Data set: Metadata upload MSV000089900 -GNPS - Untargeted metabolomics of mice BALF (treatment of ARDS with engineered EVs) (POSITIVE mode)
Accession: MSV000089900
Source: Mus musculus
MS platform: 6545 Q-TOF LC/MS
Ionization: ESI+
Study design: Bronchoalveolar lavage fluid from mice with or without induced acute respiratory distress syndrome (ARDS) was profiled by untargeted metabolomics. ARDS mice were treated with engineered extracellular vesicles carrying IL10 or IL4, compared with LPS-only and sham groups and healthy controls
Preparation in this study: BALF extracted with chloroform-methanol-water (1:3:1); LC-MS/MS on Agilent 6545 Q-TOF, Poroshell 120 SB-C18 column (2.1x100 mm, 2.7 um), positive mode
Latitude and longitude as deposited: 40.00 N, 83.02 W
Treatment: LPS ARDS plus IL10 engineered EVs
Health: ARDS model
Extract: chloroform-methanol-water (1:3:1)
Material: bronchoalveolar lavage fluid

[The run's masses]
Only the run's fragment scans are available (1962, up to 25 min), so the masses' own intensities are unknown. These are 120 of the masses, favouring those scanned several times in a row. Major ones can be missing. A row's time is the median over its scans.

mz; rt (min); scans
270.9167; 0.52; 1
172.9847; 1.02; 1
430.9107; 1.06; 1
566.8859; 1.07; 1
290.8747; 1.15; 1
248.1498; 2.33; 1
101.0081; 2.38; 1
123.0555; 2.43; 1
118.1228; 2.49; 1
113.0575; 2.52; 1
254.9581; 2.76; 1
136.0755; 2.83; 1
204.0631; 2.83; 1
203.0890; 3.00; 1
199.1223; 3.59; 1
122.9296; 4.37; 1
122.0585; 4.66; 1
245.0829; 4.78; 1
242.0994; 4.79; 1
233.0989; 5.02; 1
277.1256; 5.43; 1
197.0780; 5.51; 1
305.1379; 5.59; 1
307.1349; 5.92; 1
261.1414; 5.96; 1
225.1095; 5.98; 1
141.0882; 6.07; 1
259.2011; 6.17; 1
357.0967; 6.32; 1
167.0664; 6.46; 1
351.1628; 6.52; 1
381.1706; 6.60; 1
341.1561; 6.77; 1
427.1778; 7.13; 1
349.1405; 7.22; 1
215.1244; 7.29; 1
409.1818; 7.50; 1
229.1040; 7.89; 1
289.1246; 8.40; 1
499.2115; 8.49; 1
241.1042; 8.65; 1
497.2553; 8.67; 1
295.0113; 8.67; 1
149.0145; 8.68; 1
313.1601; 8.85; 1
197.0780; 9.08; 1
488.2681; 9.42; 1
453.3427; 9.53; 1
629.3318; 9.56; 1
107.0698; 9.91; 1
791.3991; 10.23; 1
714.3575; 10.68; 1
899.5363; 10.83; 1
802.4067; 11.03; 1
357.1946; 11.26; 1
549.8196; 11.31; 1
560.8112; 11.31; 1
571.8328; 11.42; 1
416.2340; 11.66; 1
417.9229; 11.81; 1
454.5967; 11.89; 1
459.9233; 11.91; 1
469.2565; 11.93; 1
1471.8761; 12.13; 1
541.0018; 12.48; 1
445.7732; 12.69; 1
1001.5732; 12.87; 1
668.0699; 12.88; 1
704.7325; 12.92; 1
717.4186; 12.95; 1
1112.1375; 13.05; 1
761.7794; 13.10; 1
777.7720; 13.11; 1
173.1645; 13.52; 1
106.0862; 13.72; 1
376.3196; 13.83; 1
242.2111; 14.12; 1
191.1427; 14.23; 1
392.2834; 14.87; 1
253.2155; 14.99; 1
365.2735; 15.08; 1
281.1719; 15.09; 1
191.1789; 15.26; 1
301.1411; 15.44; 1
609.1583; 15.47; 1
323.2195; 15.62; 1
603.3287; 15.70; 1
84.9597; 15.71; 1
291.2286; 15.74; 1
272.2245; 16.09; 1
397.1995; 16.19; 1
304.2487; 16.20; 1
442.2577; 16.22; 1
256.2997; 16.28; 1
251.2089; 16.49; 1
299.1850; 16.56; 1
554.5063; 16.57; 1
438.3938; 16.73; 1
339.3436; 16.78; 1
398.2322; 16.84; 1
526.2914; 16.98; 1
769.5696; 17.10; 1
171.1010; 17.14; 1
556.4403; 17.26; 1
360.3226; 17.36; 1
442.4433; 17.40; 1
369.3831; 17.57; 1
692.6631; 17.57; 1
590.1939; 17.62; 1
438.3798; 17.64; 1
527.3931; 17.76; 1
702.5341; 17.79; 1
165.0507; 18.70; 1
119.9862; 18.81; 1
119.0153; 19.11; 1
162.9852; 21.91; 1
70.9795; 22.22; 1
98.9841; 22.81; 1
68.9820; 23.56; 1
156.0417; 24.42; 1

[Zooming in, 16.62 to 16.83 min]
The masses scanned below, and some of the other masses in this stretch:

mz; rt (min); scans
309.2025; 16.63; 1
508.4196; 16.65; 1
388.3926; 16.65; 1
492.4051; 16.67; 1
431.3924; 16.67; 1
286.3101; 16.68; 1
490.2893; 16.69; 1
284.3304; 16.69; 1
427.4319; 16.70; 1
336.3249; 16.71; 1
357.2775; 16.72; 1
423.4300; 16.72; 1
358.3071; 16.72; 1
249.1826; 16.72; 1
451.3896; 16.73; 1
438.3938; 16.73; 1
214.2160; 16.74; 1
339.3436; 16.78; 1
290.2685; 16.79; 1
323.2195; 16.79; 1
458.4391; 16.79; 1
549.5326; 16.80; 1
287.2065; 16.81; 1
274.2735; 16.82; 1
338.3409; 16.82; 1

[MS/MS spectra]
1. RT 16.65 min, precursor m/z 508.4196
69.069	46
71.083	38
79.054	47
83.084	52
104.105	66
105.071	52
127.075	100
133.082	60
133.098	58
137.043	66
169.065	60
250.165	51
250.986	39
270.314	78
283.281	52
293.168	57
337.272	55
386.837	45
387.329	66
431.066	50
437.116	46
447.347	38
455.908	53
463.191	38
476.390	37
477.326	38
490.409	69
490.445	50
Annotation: Mass differences fit H2O to 490.409, CH4O to 476.390.

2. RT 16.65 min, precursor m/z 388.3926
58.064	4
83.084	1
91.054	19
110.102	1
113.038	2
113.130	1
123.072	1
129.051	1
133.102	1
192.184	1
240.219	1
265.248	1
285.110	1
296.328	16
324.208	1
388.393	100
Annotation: N-Benzyldimethylstearyl ammonium, CCCCCCCCCCCCCCCCCC[N+](C)(C)Cc1ccccc1 or a close isomer (C27H50N, [M]+). Confidence 0.94.
Fragment ions:
  m/z 388.393 C27H50N+ precursor
  m/z 296.328 C20H42N+ loss of C7H8
  m/z 133.102 C10H13+
  m/z 91.054 C7H7+
  m/z 83.084 C6H11+
  m/z 58.064 C3H8N+

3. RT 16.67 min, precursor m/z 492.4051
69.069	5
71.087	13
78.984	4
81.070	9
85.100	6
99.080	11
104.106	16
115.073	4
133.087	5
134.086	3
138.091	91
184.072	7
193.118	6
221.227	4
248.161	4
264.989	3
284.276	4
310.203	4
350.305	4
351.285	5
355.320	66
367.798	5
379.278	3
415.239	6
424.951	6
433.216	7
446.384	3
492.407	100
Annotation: Ion formula probably C30H54NO4+. The call may need more than this one scan. Confidence 0.56.
Fragment ions:
  m/z 492.407 C30H54NO4+ precursor
  m/z 355.320 C22H43O3+
  m/z 351.285 C22H39O3+
  m/z 350.305 C22H40NO2+
  m/z 221.227 C16H29+
  m/z 99.080 C6H11O+
  m/z 85.100 C6H13+
  m/z 81.070 C6H9+
  m/z 71.087 C5H11+
  m/z 69.069 C5H9+

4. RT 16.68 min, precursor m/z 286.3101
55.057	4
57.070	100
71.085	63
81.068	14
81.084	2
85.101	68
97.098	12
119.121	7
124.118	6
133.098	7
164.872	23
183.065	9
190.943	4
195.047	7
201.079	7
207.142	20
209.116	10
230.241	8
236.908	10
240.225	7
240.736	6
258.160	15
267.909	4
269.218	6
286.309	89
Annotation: Candidate ion formulas, none certain: C18H40NO+ 0.13.

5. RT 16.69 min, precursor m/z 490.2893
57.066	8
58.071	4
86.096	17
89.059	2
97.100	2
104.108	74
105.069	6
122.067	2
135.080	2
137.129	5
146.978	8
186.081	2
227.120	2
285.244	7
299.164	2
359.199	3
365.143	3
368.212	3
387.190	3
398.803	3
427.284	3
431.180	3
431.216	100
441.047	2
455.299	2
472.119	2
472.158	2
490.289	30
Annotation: [M+Na]+ of C22H46NO7P. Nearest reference: LPC 14:0; the fit is partial.
Fragment ions:
  m/z 490.289 C22H46NNaO7P+ precursor
  m/z 431.216 C19H37NaO7P+ loss of C3H9N
  m/z 387.190 C17H33NaO6P+
  m/z 104.108 C5H14NO+
  m/z 86.096 C5H12N+

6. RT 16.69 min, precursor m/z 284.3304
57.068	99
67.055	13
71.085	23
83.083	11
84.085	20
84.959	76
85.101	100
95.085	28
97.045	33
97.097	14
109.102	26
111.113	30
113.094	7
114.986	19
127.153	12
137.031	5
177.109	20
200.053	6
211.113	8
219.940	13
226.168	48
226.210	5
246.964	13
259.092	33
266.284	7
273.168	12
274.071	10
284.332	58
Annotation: Ion formula probably C19H42N+.

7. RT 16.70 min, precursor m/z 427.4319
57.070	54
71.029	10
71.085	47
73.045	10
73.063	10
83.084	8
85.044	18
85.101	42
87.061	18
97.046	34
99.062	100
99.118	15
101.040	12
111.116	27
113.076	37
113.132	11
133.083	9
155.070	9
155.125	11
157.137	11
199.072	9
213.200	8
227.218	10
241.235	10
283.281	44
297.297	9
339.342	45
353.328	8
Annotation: Unassigned.

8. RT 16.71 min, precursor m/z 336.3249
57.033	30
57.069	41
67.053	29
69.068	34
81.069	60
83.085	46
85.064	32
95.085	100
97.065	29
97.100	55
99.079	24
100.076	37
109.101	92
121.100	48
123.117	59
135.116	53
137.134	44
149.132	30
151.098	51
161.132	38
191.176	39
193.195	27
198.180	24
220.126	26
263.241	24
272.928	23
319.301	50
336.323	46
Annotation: Ion formula probably C22H42NO+. This scan alone may not settle the call. Confidence 0.75.
Fragment ions:
  m/z 336.323 C22H42NO+ precursor
  m/z 319.301 C22H39O+ loss of NH3
  m/z 193.195 C14H25+
  m/z 161.132 C12H17+
  m/z 149.132 C11H17+
  m/z 135.116 C10H15+
  m/z 123.117 C9H15+
  m/z 121.100 C9H13+
  m/z 109.101 C8H13+
  m/z 100.076 C5H10NO+
  m/z 99.079 C6H11O+
  m/z 97.100 C7H13+
  m/z 97.065 C6H9O+
  m/z 95.085 C7H11+
  m/z 85.064 C5H9O+
  m/z 83.085 C6H11+
  m/z 81.069 C6H9+
  m/z 69.068 C5H9+
  m/z 67.053 C5H7+
  m/z 57.069 C4H9+
  m/z 57.033 C3H5O+

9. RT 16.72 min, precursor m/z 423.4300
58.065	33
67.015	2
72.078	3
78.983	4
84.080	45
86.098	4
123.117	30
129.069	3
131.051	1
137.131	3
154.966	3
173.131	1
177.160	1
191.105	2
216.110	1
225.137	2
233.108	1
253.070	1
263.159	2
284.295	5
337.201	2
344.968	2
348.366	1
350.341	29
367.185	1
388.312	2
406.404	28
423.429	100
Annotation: [M+H]+ of C27H54N2O; probably N-(2,2,6,6-tetramethylpiperidin-4-yl)octadecanamide, CCCCCCCCCCCCCCCCCC(=O)NC1CC(C)(C)NC(C)(C)C1 or a near isomer. Confidence 0.74. Likely class: Fatty Acyls.
Fragment ions:
  m/z 423.429 C27H55N2O+ precursor
  m/z 406.404 C27H52NO+ loss of NH3
  m/z 350.341 C23H44NO+ loss of C4H11N
  m/z 284.295 C18H38NO+
  m/z 137.131 C10H17+
  m/z 123.117 C9H15+
  m/z 84.080 C5H10N+
  m/z 58.065 C3H8N+

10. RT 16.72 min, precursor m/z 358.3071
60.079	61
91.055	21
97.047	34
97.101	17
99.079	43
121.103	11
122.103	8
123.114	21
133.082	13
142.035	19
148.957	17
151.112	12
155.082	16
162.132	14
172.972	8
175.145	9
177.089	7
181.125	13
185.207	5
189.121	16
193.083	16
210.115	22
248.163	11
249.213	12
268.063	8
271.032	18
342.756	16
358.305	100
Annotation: Ion formula probably C22H41NNaO+. Another ion of the same compound would help confirm this. Some main peaks are unassigned, so the spectrum may be mixed.

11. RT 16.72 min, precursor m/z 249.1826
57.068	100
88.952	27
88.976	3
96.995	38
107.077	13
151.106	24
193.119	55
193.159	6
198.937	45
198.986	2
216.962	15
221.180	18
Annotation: Mass differences fit C4H8 to 193.119.

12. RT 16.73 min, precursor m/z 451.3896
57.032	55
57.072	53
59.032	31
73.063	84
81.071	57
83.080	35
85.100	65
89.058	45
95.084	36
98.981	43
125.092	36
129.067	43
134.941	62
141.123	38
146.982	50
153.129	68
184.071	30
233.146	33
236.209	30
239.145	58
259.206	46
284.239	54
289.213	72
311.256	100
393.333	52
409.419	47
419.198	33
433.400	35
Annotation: Candidate ion formulas, none certain: C27H51N2O3+ 0.10.

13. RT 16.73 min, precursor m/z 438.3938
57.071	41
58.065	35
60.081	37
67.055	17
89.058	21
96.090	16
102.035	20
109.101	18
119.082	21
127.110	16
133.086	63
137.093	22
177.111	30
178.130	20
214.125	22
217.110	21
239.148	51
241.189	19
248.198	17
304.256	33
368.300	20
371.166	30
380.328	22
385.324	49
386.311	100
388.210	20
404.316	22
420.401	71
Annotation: No confident match or formula.

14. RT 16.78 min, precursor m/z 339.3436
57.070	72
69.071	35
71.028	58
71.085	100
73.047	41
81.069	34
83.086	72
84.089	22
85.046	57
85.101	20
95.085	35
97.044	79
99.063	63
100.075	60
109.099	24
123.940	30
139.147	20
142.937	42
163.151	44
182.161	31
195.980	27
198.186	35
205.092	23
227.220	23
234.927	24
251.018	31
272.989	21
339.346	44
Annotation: Unassigned.

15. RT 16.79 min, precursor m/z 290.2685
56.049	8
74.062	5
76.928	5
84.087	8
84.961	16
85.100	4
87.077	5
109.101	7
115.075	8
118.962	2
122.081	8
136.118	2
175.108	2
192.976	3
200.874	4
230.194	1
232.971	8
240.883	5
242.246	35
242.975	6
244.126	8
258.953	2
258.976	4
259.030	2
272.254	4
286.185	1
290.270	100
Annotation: Ion formula probably C16H36NO3+.

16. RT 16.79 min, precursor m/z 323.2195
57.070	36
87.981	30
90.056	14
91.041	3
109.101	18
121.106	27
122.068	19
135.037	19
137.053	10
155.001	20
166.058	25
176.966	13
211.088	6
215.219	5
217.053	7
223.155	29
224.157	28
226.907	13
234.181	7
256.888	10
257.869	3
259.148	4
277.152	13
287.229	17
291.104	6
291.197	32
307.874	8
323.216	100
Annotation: Composition C17H32NaO4+; not identified further. Another ion of the same compound would help confirm this. Some main peaks are unassigned, so the spectrum may be mixed.

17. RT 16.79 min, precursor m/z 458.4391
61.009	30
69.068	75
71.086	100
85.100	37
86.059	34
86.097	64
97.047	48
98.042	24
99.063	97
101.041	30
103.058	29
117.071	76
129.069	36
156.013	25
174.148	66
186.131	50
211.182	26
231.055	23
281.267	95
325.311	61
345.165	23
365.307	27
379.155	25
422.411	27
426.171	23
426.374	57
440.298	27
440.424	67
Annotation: Unassigned.

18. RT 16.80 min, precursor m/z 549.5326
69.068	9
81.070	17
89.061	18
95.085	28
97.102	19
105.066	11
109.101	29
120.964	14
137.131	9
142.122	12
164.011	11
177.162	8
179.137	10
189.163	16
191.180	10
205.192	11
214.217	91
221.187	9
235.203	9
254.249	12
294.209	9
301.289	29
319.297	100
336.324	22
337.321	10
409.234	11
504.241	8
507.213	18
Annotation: Candidate ion formulas, none certain: C35H69N2O2+ 0.50. Assuming C35H69N2O2+: fragment formulas: 337.321 C21H41N2O+, 336.324 C22H42NO+, 319.297 C22H39O+, 301.289 C22H37+, 235.203 C16H27O+, 214.217 C13H28NO+, 205.192 C15H25+, 191.180 C14H23+, 189.163 C14H21+, 177.162 C13H21+, 142.122 C8H16NO+, 137.131 C10H17+, 109.101 C8H13+, 105.066 C3H9N2O2+, 95.085 C7H11+, 81.070 C6H9+, 69.068 C5H9+.

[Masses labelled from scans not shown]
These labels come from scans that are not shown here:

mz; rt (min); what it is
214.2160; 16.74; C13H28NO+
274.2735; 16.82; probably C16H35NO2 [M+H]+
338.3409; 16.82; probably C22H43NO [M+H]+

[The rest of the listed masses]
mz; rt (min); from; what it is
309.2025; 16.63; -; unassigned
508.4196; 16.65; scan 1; unassigned
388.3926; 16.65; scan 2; N-Benzyldimethylstearyl ammonium or an isomer, C27H50N [M]+, usually a lab contaminant
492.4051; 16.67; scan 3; tentatively C30H54NO4+
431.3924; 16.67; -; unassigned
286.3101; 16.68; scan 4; unassigned
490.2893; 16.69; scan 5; tentatively LPC 14:0 or an isomer, C22H46NO7P [M+Na]+
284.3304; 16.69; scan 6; tentatively C19H42N+
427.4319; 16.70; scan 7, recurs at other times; unassigned (perhaps background, or a peak's tail)
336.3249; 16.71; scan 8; tentatively C22H42NO+
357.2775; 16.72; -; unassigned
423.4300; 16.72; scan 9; likely N-(2,2,6,6-tetramethylpiperidin-4-yl)octadecanamide or an isomer, C27H54N2O [M+H]+, usually a lab contaminant
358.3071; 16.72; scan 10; tentatively C22H41NNaO+ (the spectrum may be mixed)
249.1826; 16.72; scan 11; unassigned
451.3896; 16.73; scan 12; unassigned
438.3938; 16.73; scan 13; unassigned
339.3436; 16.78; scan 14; unassigned
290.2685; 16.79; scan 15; tentatively C16H36NO3+
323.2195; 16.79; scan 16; probably C17H32NaO4+ (the spectrum may be mixed)
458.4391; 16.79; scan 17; unassigned
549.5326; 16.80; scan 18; unassigned
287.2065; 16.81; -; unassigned